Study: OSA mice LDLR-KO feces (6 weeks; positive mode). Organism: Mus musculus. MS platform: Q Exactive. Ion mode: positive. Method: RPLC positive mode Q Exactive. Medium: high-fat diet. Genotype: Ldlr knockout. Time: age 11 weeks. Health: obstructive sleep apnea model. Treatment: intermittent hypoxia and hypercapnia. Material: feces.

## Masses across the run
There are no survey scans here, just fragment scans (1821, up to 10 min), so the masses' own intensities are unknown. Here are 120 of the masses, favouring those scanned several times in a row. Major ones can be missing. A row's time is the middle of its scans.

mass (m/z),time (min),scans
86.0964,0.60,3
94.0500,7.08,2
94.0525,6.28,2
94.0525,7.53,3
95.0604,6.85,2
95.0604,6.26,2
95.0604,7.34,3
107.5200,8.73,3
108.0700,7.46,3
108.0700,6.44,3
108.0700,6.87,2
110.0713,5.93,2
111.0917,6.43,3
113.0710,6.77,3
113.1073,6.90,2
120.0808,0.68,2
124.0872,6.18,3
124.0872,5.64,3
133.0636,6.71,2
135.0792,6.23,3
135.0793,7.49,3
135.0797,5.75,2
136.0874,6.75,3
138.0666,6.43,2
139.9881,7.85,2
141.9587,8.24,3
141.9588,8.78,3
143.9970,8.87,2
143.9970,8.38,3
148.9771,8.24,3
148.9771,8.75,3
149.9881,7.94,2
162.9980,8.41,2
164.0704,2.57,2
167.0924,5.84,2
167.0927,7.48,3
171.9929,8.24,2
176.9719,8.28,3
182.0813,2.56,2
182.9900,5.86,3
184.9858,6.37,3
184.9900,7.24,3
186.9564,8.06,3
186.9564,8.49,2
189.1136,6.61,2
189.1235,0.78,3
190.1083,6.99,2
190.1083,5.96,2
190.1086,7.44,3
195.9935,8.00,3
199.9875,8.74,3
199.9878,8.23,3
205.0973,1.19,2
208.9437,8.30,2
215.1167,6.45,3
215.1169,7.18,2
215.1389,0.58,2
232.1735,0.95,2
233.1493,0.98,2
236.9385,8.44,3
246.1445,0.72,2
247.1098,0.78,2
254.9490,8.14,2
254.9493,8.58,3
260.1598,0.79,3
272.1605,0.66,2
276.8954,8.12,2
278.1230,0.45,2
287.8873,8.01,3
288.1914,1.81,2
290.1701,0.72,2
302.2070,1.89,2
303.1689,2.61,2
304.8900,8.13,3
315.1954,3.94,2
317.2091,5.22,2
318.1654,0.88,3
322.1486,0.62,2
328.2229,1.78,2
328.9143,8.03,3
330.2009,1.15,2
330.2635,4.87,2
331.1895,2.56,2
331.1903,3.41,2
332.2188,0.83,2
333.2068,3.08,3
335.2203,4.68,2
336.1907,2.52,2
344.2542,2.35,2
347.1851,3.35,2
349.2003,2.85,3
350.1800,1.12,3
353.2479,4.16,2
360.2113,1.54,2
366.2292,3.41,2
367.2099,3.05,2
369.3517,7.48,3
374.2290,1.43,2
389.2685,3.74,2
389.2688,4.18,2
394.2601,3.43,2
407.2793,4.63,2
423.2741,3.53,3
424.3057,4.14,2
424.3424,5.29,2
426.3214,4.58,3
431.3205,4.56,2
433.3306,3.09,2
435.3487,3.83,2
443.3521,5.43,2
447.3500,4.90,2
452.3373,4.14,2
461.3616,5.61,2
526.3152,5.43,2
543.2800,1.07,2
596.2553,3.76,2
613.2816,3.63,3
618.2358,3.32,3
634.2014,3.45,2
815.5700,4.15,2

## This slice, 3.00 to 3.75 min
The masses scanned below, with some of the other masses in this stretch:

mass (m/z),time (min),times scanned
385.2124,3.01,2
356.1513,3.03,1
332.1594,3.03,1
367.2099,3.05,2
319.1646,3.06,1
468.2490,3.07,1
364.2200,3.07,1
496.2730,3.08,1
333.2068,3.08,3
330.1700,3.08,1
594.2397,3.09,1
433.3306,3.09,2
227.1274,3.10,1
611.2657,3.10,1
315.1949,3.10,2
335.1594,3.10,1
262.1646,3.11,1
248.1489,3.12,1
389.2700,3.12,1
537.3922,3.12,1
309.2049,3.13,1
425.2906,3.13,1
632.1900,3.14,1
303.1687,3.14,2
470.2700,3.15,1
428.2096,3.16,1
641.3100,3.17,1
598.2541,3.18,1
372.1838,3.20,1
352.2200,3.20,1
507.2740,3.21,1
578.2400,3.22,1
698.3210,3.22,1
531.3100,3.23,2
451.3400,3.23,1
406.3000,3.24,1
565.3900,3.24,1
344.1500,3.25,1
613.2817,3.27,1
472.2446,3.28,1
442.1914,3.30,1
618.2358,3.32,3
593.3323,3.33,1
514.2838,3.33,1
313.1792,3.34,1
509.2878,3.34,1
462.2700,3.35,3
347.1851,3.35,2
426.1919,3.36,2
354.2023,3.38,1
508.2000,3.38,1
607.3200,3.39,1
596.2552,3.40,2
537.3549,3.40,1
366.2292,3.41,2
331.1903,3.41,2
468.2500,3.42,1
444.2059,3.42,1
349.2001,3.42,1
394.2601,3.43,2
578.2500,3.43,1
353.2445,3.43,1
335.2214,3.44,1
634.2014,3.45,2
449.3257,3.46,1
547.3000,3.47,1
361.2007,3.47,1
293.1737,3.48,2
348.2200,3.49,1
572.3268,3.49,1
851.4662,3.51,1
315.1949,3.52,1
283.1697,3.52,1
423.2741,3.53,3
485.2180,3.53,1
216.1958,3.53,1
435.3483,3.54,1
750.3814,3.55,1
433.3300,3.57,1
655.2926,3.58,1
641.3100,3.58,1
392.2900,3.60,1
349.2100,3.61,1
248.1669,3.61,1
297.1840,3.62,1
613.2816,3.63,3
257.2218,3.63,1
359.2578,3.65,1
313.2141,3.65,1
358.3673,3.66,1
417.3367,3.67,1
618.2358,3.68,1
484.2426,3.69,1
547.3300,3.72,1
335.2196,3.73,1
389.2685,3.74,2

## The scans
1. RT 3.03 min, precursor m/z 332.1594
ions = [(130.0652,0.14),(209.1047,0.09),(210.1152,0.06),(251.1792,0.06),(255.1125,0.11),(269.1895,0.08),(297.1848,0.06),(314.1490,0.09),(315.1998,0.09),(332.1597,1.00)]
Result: Ion C17H22N3O4+, likely [M+H]+ of C17H21N3O4; structure open. A better scan would help confirm this.
Structure candidates for C17H18N2O4 [M+NH4]+, most likely first: DMCM, CCc1c(C(=O)OC)ncc2[nH]c3cc(OC)c(OC)cc3c12, p=0.15; not listed, p=0.85
Fragment ions: 130.0652 C9H8N+; 209.1047 C11H15NO3+•; 210.1152 C14H14N2+•; 255.1125 C15H15N2O2+ (C2H7NO2 lost); 314.1490 C17H20N3O3+ (H2O lost); 332.1597 precursor

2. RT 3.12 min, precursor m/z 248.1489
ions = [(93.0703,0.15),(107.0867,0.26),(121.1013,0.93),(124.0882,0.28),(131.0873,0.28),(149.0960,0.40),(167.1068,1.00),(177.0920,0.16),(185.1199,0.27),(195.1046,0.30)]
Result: Ion C11H22NO5+, likely [M+NH4]+ of C11H18O5; structure open.
Fragment ions: 93.0703 C7H9+; 121.1013 C9H13+; 149.0960 C10H13O+; 167.1068 C10H15O2+; 177.0920 C11H13O2+

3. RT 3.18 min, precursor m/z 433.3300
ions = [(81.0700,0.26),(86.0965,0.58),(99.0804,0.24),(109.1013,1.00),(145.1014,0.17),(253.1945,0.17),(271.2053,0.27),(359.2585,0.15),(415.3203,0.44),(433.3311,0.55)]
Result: Losses from the precursor: H2O to 415.3203. By mass alone: 145.1014 C11H13+, 109.1013 C8H13+, 86.0965 C5H12N+, 81.0700 C6H9+. No confident formula. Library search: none.

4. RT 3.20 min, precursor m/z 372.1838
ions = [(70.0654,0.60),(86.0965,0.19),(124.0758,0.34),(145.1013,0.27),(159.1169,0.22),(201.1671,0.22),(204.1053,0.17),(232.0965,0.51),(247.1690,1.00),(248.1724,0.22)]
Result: By mass alone: 159.1169 C12H15+, 145.1013 C11H13+, 86.0965 C5H12N+, 70.0654 C4H8N+. No confident formula. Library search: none.

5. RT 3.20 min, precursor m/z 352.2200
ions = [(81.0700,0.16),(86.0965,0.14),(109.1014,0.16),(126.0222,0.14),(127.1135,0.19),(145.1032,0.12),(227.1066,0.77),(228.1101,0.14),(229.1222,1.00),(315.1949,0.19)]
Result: Likely calcium adduct ion: CaC15H38NO3S+.

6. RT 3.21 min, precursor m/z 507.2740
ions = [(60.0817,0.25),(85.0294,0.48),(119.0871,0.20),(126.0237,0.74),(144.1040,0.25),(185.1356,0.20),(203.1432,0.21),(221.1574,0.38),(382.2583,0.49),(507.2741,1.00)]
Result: Ion C23H43N2O8S+, likely [M+H]+ of C23H42N2O8S; structure open.
Structure candidates for C23H42N2O8S [M+H]+, most likely first: C[N+](C)(C)CC(CC(=O)[O-])OC(=O)CCCCCCCC=CCCCC(=O)NCCS(=O)(=O)O (in silico), p=0.11; not listed, p=0.89
Fragment ions: 60.0817 C3H10N+; 85.0294 C4H5O2+; 126.0237 C5H6N2S+•; 185.1356 C11H21S+; 203.1432 C14H19O+; 221.1574 C11H25O2S+; 382.2583 C21H36NO5+; 507.2741 precursor

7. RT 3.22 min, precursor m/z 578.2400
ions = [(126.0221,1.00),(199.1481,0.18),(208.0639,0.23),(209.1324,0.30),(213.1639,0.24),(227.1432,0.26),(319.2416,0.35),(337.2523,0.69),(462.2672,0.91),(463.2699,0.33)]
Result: [M+H-H2O]+ of C26H45NO10S2; a weak lead is 3-Sulfocholyltaurine, CC(CCC(=O)NCCS(=O)(=O)O)C1CCC2C3C(O)CC4CC(OS(=O)(=O)O)CCC4(C)C3CC(O)C12C or something close to it. Likely class: Steroids and steroid derivatives.
Structure candidates, most likely first: 3-Sulfocholyltaurine, CC(CCC(=O)NCCS(=O)(=O)O)C1CCC2C3C(O)CC4CC(OS(=O)(=O)O)CCC4(C)C3CC(O)C12C as [M+H-H2O]+, p=0.20; CC(CCC(=O)NCCS(=O)(=O)O)C1CCC2C3C(OS(=O)(=O)O)CC4CC(O)CCC4(C)C3CC(O)C12C as [M+H-H2O]+, p=0.07; CC(CCC(=O)NCCS(=O)(=O)O)C1CCC2C3C(O)C=C4CC(OS(=O)(=O)O)CCC4(C)C3CCC12C as [M+H]+, p=0.06; not listed, p=0.67
Fragment ions: 126.0221 C2H8NO3S+; 199.1481 C15H19+; 208.0639 C7H14NO4S+; 209.1324 C16H17+; 213.1639 C16H21+; 227.1432 C16H19O+; 319.2416 C24H31+; 337.2523 C24H33O+; 462.2672 C22H40NO9+

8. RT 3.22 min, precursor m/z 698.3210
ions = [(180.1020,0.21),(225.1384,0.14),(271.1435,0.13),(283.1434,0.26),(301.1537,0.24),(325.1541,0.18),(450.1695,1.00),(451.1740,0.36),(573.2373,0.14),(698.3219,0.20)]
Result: Ion C35H48N5O8S+, likely [M+H]+ of C35H47N5O8S; structure open.
Fragment ions: 180.1020 C10H14NO2+; 450.1695 C21H28N3O6S+; 573.2373 C28H37N4O7S+; 698.3219 precursor

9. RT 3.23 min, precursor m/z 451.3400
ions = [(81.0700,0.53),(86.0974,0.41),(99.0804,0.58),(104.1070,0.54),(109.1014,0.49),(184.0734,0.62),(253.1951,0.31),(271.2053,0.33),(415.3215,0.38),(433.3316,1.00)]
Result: Losses from the precursor: H2O to 433.3316, 2 H2O to 415.3215. By mass alone: 109.1014 C8H13+, 104.1070 C5H14NO+, 86.0974 C5H12N+, 81.0700 C6H9+. No confident formula. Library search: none.

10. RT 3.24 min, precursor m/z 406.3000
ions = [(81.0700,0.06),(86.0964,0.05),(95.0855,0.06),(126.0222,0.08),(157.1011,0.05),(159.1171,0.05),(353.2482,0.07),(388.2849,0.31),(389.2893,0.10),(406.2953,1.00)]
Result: By mass alone: 159.1171 C12H15+, 157.1011 C12H13+, 95.0855 C7H11+, 86.0964 C5H12N+, 81.0700 C6H9+. No confident formula. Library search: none.

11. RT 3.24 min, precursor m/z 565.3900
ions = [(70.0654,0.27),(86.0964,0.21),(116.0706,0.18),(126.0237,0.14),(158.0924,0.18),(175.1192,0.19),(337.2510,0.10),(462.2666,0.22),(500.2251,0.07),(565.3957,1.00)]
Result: By mass alone: 116.0706 C5H10NO2+, 86.0964 C5H12N+, 70.0654 C4H8N+. No confident formula. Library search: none.

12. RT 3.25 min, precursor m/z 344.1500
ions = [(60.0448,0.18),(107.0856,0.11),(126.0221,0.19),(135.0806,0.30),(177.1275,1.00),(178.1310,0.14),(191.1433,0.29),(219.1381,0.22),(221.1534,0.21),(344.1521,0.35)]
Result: Ion C16H26NO5S+, likely [M+H]+ of C16H25NO5S; structure open.
Fragment ions: 60.0448 C2H6NO+; 107.0856 C8H11+; 126.0221 C2H8NO3S+; 135.0806 C9H11O+; 177.1275 C12H17O+; 191.1433 C13H19O+; 219.1381 C14H19O2+; 221.1534 C14H21O2+; 344.1521 precursor

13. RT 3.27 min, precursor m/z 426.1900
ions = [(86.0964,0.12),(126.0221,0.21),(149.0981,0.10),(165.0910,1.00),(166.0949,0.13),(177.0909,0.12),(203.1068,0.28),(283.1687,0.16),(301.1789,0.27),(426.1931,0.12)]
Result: By mass alone: 86.0964 C5H12N+. No confident formula. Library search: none.

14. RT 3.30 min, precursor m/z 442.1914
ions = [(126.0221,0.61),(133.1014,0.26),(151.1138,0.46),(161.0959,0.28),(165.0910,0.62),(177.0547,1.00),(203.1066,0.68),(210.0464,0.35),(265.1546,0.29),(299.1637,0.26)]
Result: By mass alone: 133.1014 C10H13+. No confident formula. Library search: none.

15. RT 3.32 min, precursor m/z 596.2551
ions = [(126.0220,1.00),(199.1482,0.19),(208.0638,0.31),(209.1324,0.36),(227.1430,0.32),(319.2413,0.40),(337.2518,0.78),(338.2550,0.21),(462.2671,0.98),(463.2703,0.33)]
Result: [M+H]+ of C26H45NO10S2; a weak lead is 3-Sulfocholyltaurine, CC(CCC(=O)NCCS(=O)(=O)O)C1CCC2C3C(O)CC4CC(OS(=O)(=O)O)CCC4(C)C3CC(O)C12C or something close to it.
Structure candidates for C26H45NO10S2 [M+H]+, most likely first: 3-Sulfocholyltaurine, CC(CCC(=O)NCCS(=O)(=O)O)C1CCC2C3C(O)CC4CC(OS(=O)(=O)O)CCC4(C)C3CC(O)C12C, p=0.40; CC(CCC(=O)NCCS(=O)(=O)O)C1CCC2C3C(OS(=O)(=O)O)CC4CC(O)CCC4(C)C3CC(O)C12C, p=0.13; CC(CCC(=O)NCCS(=O)(=O)O)C1CCC2C3C(OS(=O)(=O)O)C(O)C4CC(O)CCC4(C)C3CCC12C, p=0.06; not listed, p=0.41
Fragment ions: 126.0220 C2H8NO3S+; 199.1482 C15H19+; 208.0638 C7H14NO4S+; 209.1324 C16H17+; 227.1430 C16H19O+; 319.2413 C24H31+; 337.2518 C24H33O+; 462.2671 C22H40NO9+

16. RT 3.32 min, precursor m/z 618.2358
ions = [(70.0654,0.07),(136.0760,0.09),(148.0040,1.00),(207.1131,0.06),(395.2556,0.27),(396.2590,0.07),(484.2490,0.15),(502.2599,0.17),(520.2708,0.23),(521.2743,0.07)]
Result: Appears at about the same time as scan 15, and together they fit one molecule, C26H45NO10S2, as [M+H]+ there and [M+Na]+ here. [M+Na]+ of C26H45NO10S2; a weak lead is 3-Sulfocholyltaurine, CC(CCC(=O)NCCS(=O)(=O)O)C1CCC2C3C(O)CC4CC(OS(=O)(=O)O)CCC4(C)C3CC(O)C12C or something close to it. Likely class: Steroids and steroid derivatives. A better scan would help confirm this.
Structure candidates for C26H45NO10S2 [M+Na]+, most likely first: 3-Sulfocholyltaurine, CC(CCC(=O)NCCS(=O)(=O)O)C1CCC2C3C(O)CC4CC(OS(=O)(=O)O)CCC4(C)C3CC(O)C12C, p=0.11; CC(CCC(=O)NCCS(=O)(=O)O)C1CCC2C3C(OS(=O)(=O)O)CC4CC(O)CCC4(C)C3CC(O)C12C, p=0.07; CC(CCC(=O)NCCS(=O)(=O)O)C1CCC2C3C(OS(=O)(=O)O)C(O)C4CC(O)CCC4(C)C3CCC12C, p=0.06; not listed, p=0.76
Fragment ions: 70.0654 C4H8N+; 136.0760 C8H10NO+; 520.2708 C26H43NNaO6S+ (H2O4S lost)

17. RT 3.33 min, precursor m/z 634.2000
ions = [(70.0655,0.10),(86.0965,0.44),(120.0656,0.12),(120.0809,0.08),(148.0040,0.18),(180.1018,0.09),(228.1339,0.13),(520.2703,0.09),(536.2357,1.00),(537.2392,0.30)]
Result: By mass alone: 120.0809 C8H10N+, 120.0656 C4H10NO3+, 86.0965 C5H12N+, 70.0655 C4H8N+. No confident formula. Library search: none.

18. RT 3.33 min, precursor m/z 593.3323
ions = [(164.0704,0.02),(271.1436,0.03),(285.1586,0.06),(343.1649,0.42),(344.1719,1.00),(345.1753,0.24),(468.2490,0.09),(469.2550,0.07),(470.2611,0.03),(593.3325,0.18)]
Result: Ion C33H45N4O6+, likely [M+H]+ of C33H44N4O6; structure open. Likely class: Tetrapyrroles and derivatives.
Structure candidates for C33H44N4O6 [M+H]+, most likely first: CCC1=C(C)C(Cc2[nH]c(C=C3N=C(CC4NC(=O)C(C)C4CC)C(C)=C3CCC(=O)O)c(CCC(=O)O)c2C)NC1=O (in silico), p=0.16; not listed, p=0.84
Fragment ions: 285.1586 C17H21N2O2+; 343.1649 C19H23N2O4+; 344.1719 C19H24N2O4+•; 468.2490 C26H34N3O5+; 593.3325 precursor

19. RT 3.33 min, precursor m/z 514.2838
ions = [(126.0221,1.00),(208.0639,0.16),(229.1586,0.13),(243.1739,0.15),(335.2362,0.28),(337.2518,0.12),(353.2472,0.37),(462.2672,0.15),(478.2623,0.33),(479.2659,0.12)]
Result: Likely CC(CCC(=O)NCCS(=O)(=O)O)C1CCC2C3C(O)CC4CC(=O)CCC4(C)C3CC(O)C12C or a close isomer (C26H43NO7S, [M+H]+). Likely class: Steroids and steroid derivatives.
Fragment ions: 126.0221 C2H8NO3S+; 208.0639 C7H14NO4S+; 229.1586 C16H21O+; 243.1739 C17H23O+; 335.2362 C24H31O+; 337.2518 C24H33O+; 353.2472 C24H33O2+; 478.2623 C26H40NO5S+ (2 H2O lost)

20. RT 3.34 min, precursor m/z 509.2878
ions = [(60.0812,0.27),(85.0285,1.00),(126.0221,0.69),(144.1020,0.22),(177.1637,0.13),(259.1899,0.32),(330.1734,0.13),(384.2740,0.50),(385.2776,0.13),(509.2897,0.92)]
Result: Ion C23H45N2O8S+, likely [M+H]+ of C23H44N2O8S; structure open. Likely class: Fatty Acyls.
Structure candidates for C23H44N2O8S [M+H]+, most likely first: C[N+](C)(C)CC(CC(=O)[O-])OC(=O)CCCCCCCCCCCCC(=O)NCCS(=O)(=O)O (in silico), p=0.22; not listed, p=0.78
Fragment ions: 60.0812 C3H10N+; 85.0285 C4H5O2+; 126.0221 C2H8NO3S+; 144.1020 C7H14NO2+; 177.1637 C13H21+; 259.1899 C14H27O4+; 330.1734 C16H28NO4S+; 384.2740 C21H38NO5+; 509.2897 precursor

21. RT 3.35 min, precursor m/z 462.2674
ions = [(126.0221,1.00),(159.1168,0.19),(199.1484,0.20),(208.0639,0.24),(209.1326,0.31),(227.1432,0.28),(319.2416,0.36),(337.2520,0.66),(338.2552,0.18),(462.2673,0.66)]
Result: Tentative composition C26H40NO4S+.
Fragment ions: 126.0221 C2H8NO3S+; 159.1168 C12H15+; 199.1484 C15H19+; 208.0639 C7H14NO4S+; 209.1326 C16H17+; 227.1432 C16H19O+; 319.2416 C24H31+; 337.2520 C24H33O+; 462.2673 precursor

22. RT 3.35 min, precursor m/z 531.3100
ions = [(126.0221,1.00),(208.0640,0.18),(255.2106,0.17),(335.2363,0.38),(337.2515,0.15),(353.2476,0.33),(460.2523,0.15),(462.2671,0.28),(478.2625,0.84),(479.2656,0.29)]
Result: Tentative composition C26H47N2O7S+. Likely class: Steroids and steroid derivatives.
Structure candidates for C26H43NO7S [M+NH4]+, most likely first: CC(CCC(=O)NCCS(=O)(=O)O)C1CCC2C3C(=O)C(O)C4CC(O)CCC4(C)C3CCC12C (in silico), p=0.14; not listed, p=0.86
Fragment ions: 126.0221 C2H8NO3S+; 208.0640 C7H14NO4S+; 255.2106 C19H27+; 460.2523 C26H38NO4S+; 478.2625 C26H40NO5S+ (2 H2O + NH3 lost)

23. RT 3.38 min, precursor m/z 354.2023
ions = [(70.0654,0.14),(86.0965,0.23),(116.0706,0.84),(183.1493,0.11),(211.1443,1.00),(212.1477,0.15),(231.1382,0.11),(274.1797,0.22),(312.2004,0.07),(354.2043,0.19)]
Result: Ion C17H28N3O5+, likely [M+H]+ of C17H27N3O5; structure open.
Fragment ions: 70.0654 C4H8N+; 86.0965 C5H12N+; 116.0706 C5H10NO2+; 183.1493 C10H19N2O+; 211.1443 C11H19N2O2+; 231.1382 C15H19O2+; 354.2043 precursor

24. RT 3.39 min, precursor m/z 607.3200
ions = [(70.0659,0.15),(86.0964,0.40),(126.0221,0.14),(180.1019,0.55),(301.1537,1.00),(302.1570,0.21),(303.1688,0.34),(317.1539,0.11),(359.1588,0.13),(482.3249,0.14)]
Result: By mass alone: 86.0964 C5H12N+, 70.0659 C4H8N+. No confident formula. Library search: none.

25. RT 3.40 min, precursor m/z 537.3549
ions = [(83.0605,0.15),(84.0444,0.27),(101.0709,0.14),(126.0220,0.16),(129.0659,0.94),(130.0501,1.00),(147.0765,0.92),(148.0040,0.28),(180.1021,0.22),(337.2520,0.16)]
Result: Neutral formula C29H48N2O7 ([M+H]+); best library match Gln-CA, SMILES C1C(O)C2C(CC(O)C3(C)C(C(C)CCC(=O)NC(CCC(N)=O)C(=O)O)CCC23)C2(C)CCC(O)CC12. Ambiguous: Gln-aMCA (CC(CCC(=O)NC(CCC(N)=O)C(=O)O)C1CCC2C3C(O)C(O)C4CC(O)CCC4(C)C3CCC12C) fits too.
Fragment ions: 83.0605 C4H7N2+; 84.0444 C4H6NO+; 101.0709 C4H9N2O+; 129.0659 C5H9N2O2+; 130.0501 C5H8NO3+; 147.0765 C5H11N2O3+

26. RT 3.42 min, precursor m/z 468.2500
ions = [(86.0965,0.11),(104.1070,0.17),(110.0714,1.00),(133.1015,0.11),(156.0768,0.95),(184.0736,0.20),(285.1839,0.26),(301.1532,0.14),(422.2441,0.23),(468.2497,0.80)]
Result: Tentative composition C26H34N3O5+.
Fragment ions: 86.0965 C5H12N+; 104.1070 C5H14NO+; 110.0714 C5H8N3+; 133.1015 C10H13+; 156.0768 C6H10N3O2+; 285.1839 C19H25O2+; 301.1532 C17H21N2O3+; 422.2441 C25H32N3O3+ (CH2O2 lost); 468.2497 precursor

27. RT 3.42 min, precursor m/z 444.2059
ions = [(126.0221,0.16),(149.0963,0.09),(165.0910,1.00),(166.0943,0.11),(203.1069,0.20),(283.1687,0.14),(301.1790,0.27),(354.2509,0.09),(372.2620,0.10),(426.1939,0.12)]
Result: Losses from the precursor: H2O to 426.1939. No confident formula. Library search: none.

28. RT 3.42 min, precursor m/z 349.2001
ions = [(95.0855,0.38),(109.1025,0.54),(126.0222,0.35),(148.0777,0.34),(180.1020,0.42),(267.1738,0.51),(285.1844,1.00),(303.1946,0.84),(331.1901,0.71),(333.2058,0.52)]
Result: Losses from the precursor: H2O to 331.1901, CH2O2 to 303.1946, CH2O2 + H2O to 285.1844. By mass alone: 95.0855 C7H11+. No confident formula. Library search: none. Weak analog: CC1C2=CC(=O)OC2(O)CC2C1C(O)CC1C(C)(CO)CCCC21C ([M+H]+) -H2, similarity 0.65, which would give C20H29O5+.

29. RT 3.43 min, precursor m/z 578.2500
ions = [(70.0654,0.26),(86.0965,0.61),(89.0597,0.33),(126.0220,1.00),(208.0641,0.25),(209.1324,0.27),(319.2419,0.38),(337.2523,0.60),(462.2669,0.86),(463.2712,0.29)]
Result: [M+H-H2O]+ of C26H45NO10S2; a weak lead is 3-Sulfocholyltaurine, CC(CCC(=O)NCCS(=O)(=O)O)C1CCC2C3C(O)CC4CC(OS(=O)(=O)O)CCC4(C)C3CC(O)C12C or something close to it.
Structure candidates, most likely first: 3-Sulfocholyltaurine, CC(CCC(=O)NCCS(=O)(=O)O)C1CCC2C3C(O)CC4CC(OS(=O)(=O)O)CCC4(C)C3CC(O)C12C as [M+H-H2O]+, p=0.20; CC(CCC(=O)NCCS(=O)(=O)O)C1CCC2C3C(OS(=O)(=O)O)CC4CC(O)CCC4(C)C3CC(O)C12C as [M+H-H2O]+, p=0.07; CC(CCC(=O)NCCS(=O)(=O)O)C1CCC2C3C(O)C=C4CC(OS(=O)(=O)O)CCC4(C)C3CCC12C as [M+H]+, p=0.06; not listed, p=0.67
Fragment ions: 70.0654 C4H8N+; 86.0965 C5H12N+; 89.0597 C4H9O2+; 126.0220 C2H8NO3S+; 208.0641 C7H14NO4S+; 209.1324 C16H17+; 319.2419 C24H31+; 337.2523 C24H33O+; 462.2669 C22H40NO9+

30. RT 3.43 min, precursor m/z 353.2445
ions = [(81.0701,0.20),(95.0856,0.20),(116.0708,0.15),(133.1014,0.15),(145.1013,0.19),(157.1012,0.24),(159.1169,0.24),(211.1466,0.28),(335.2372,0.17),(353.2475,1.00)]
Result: By mass alone: 159.1169 C12H15+, 157.1012 C12H13+, 145.1013 C11H13+, 133.1014 C10H13+, 116.0708 C5H10NO2+, 95.0856 C7H11+, 81.0701 C6H9+. No confident formula. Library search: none.

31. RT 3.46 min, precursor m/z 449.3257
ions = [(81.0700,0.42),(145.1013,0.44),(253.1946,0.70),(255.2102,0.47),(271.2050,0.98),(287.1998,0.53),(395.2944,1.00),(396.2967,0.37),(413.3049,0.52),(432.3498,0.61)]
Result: Losses from the precursor: 2 H2O to 413.3049, 3 H2O to 395.2944. By mass alone: 145.1013 C11H13+, 81.0700 C6H9+. No confident formula. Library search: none.

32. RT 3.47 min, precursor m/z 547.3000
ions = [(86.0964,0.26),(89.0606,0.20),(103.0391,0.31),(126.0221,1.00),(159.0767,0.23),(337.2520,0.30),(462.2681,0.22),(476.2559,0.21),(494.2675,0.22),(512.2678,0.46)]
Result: By mass alone: 103.0391 C4H7O3+, 89.0606 C4H9O2+, 86.0964 C5H12N+. No confident formula. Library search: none.

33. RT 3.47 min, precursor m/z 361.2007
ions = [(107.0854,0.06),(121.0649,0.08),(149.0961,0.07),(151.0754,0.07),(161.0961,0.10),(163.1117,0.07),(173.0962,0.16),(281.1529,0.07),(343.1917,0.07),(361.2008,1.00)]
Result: Composition C21H29O5+; not identified further.
Fragment ions: 107.0854 C8H11+; 121.0649 C8H9O+; 149.0961 C10H13O+; 151.0754 C9H11O2+; 161.0961 C11H13O+; 163.1117 C11H15O+; 173.0962 C12H13O+; 281.1529 C19H21O2+; 343.1917 C21H27O4+ (H2O lost); 361.2008 precursor

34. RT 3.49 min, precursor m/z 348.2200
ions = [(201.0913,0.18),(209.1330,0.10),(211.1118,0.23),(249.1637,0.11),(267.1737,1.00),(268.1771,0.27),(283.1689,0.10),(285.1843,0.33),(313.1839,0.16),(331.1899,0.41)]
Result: Ion C20H30NO4+, likely [M+NH4]+ of C20H26O4; structure open.
Structure candidates for C20H26O4 [M+NH4]+, most likely first: 15-Hydroxy-7-oxodehydroabietic acid, CC(C)(O)c1ccc2c(c1)C(=O)CC1C(C)(C(=O)O)CCCC21C, p=0.12; C=C1C(=O)C23CCC4C(C)(C(=O)O)CCCC4(C)C2=CCC1(O)C3, p=0.05; C=C1C(=O)C23CCC4C5(C)CCCC4(OC5=O)C2(C)CCC1(O)C3, p=0.04; not listed, p=0.79
Fragment ions: 201.0913 C13H13O2+; 249.1637 C19H21+; 267.1737 C19H23O+; 283.1689 C19H23O2+; 285.1843 C19H25O2+ (CH5NO2 lost); 331.1899 C20H27O4+ (NH3 lost)

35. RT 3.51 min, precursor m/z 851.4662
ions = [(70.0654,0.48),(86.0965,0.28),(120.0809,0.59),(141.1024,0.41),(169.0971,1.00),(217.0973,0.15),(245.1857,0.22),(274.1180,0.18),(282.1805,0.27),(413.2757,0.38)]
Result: Composition C43H63N8O10+; not identified further.
Fragment ions: 70.0654 C4H8N+; 86.0965 C5H12N+; 120.0809 C8H10N+; 141.1024 C7H13N2O+; 169.0971 C8H13N2O2+; 217.0973 C12H13N2O2+; 245.1857 C12H25N2O3+; 274.1180 C14H16N3O3+; 282.1805 C14H24N3O3+

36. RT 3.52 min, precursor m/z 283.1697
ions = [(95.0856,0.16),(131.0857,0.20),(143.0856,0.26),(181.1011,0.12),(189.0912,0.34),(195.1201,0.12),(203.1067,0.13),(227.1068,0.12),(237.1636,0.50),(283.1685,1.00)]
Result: Composition C19H23O2+; not identified further.
Fragment ions: 95.0856 C7H11+; 131.0857 C10H11+; 143.0856 C11H11+; 181.1011 C14H13+; 189.0912 C12H13O2+ (C7H10 lost); 203.1067 C13H15O2+ (C6H8 lost); 227.1068 C15H15O2+ (C4H8 lost); 237.1636 C18H21+ (CH2O2 lost); 283.1685 precursor

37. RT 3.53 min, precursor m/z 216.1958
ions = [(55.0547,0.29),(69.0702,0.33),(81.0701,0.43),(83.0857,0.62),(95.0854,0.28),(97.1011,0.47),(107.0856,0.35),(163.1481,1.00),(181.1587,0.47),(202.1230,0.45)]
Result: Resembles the [M+H]+ spectrum of 12-Hydroxy lauric acid (O=C(O)CCCCCCCCCCCO, m/z 217.1798); the precursor differs by +HN -O. Likely C12H25NO2, observed as [M+H]+. Probably O replaced by NH (such as acid to amide); the site is not known. Treat the relationship as a lead only.
Fragment ions: 55.0547 C4H7+; 69.0702 C5H9+; 81.0701 C6H9+; 83.0857 C6H11+; 95.0854 C7H11+; 97.1011 C7H13+; 107.0856 C8H11+; 163.1481 C12H19+ (2 H2O + NH3 lost); 181.1587 C12H21O+ (H2O + NH3 lost)

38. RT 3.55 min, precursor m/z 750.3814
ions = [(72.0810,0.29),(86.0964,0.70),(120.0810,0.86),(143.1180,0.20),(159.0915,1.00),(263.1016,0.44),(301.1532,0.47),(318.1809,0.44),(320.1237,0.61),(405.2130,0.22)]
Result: Ion C38H52N7O9+, likely [M+H]+ of C38H51N7O9; structure open.
Fragment ions: 72.0810 C4H10N+; 86.0964 C5H12N+; 120.0810 C8H10N+; 143.1180 C7H15N2O+; 159.0915 C10H11N2+; 263.1016 C13H15N2O4+; 318.1809 C17H24N3O3+

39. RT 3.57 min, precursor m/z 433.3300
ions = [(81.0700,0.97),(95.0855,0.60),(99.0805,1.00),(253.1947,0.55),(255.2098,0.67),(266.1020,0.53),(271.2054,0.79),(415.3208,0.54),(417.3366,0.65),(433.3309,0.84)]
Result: Composition C27H45O4+; not identified further.
Fragment ions: 81.0700 C6H9+; 95.0855 C7H11+; 99.0805 C6H11O+; 255.2098 C19H27+; 271.2054 C19H27O+; 415.3208 C27H43O3+ (H2O lost); 433.3309 precursor

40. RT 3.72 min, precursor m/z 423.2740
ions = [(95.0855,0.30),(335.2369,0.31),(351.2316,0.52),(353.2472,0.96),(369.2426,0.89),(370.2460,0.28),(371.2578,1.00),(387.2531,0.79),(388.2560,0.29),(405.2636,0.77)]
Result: Level 3: related to the [M+H]+ ion of a known compound, CC(CCC(=O)OCCCO)C1CCC2C3C(=O)C(O)C4CC(O)CCC4(C)C3CCC12C, with -C3H6 (-42.0470 Da). Ion C24H39O6+, neutral C24H38O6. The formula is firmer than the structure.
Fragment ions: 95.0855 C7H11+; 369.2426 C24H33O3+ (3 H2O lost); 387.2531 C24H35O4+ (2 H2O lost); 405.2636 C24H37O5+ (H2O lost)

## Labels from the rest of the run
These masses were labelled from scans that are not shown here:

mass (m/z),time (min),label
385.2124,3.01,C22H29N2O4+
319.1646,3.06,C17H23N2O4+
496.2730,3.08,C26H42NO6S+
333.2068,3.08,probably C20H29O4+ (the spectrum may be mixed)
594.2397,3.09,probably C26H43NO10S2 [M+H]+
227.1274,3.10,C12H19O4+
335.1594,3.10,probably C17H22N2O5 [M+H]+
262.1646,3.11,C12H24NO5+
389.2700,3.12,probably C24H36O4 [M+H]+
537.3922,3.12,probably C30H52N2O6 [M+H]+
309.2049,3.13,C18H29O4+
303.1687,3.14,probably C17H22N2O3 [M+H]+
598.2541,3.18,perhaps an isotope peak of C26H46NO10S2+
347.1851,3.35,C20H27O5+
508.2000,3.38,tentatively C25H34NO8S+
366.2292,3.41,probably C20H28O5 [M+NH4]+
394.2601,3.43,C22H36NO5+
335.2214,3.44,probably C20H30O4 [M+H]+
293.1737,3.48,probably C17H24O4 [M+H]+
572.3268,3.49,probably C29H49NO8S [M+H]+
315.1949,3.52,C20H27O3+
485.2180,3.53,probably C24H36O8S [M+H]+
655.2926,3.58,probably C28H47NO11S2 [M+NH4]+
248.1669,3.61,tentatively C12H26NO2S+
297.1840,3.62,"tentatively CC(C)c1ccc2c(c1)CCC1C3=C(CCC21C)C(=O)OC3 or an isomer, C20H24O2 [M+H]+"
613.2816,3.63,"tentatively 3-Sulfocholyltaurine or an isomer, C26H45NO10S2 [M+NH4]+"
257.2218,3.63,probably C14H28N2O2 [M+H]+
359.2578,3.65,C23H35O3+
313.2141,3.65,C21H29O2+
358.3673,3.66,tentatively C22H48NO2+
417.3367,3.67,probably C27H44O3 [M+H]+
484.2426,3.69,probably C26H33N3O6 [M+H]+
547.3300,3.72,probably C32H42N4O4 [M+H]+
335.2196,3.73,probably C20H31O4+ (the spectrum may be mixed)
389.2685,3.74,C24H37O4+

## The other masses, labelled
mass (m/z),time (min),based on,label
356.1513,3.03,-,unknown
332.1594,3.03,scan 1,probably C17H21N3O4 [M+H]+
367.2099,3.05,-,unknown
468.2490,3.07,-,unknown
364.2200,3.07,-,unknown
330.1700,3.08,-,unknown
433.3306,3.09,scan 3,unknown
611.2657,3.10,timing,probably [M+NH4]+ of the molecule that gives 594.2397 (C26H43NO10S2)
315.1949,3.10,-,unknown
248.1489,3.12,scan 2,probably C11H18O5 [M+NH4]+
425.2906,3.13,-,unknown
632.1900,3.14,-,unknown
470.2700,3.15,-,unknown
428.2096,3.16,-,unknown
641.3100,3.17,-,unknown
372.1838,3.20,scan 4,unknown
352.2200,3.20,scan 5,probably a calcium adduct ion
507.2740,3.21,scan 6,probably C23H42N2O8S [M+H]+
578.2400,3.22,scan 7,"tentatively 3-Sulfocholyltaurine or an isomer, C26H45NO10S2 [M+H-H2O]+"
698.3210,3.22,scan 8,probably C35H47N5O8S [M+H]+
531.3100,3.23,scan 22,tentatively C26H47N2O7S+
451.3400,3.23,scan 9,unknown
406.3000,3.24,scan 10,unknown
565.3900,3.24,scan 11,unknown
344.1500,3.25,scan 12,probably C16H25NO5S [M+H]+
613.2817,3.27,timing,probably [M+NH4]+ of the molecule that gives 578.2400 (tentatively 3-Sulfocholyltaurine or an isomer)
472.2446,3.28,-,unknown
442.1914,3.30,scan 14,unknown
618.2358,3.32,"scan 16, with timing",probably [M+Na]+ of the molecule that gives 596.2552 (tentatively 3-Sulfocholyltaurine or an isomer)
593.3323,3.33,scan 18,probably C33H44N4O6 [M+H]+
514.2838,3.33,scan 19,"likely CC(CCC(=O)NCCS(=O)(=O)O)C1CCC2C3C(O)CC4CC(=O)CCC4(C)C3CC(O)C12C or an isomer, C26H43NO7S [M+H]+"
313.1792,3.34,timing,probably [M+H-2H2O]+ of the molecule that gives 366.2292 (C20H28O5)
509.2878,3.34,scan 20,probably C23H44N2O8S [M+H]+
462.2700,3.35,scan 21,tentatively C26H40NO4S+
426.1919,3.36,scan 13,unknown
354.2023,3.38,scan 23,probably C17H27N3O5 [M+H]+
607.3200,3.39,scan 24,unknown
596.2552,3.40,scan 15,"tentatively 3-Sulfocholyltaurine or an isomer, C26H45NO10S2 [M+H]+"
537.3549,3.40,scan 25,"putatively Gln-CA or an isomer, C29H48N2O7 [M+H]+"
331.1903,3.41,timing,probably [M+H-H2O]+ of the molecule that gives 366.2292 (C20H28O5)
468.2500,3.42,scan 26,tentatively C26H34N3O5+
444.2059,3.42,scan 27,unknown
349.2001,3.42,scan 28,unknown
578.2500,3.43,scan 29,"tentatively 3-Sulfocholyltaurine or an isomer, C26H45NO10S2 [M+H-H2O]+"
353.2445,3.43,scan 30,unknown
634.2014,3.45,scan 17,unknown
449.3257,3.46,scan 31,unknown
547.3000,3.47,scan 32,unknown
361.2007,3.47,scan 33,C21H29O5+
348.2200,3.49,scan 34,probably C20H26O4 [M+NH4]+
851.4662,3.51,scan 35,C43H63N8O10+
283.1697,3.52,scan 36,C19H23O2+
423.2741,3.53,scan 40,probably C24H38O6 [M+H]+
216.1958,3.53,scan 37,probably C12H25NO2 [M+H]+
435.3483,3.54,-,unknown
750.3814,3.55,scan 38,probably C38H51N7O9 [M+H]+
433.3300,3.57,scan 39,C27H45O4+
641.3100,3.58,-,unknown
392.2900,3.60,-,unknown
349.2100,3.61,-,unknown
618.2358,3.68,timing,probably [M+Na]+ of the molecule that gives 613.2816 (tentatively 3-Sulfocholyltaurine or an isomer)

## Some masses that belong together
- At 3.09 min, 2 masses probably come from one molecule, C26H43NO10S2: 594.2397 [M+H]+ and 611.2657 [M+NH4]+.
- At 3.22 min, 2 masses probably come from one molecule, tentatively 3-Sulfocholyltaurine or an isomer (C26H45NO10S2): 578.2400 [M+H-H2O]+ and 613.2817 [M+NH4]+.
- At 3.40 min, 2 masses probably come from one molecule, tentatively 3-Sulfocholyltaurine or an isomer (C26H45NO10S2): 596.2552 [M+H]+ and 618.2358 [M+Na]+.
- At 3.41 min, 3 masses probably come from one molecule, C20H28O5: 366.2292 [M+NH4]+, 331.1903 [M+H-H2O]+ and 313.1792 [M+H-2H2O]+.
- At 3.63 min, 2 masses probably come from one molecule, tentatively 3-Sulfocholyltaurine or an isomer (C26H45NO10S2): 613.2816 [M+NH4]+ and 618.2358 [M+Na]+.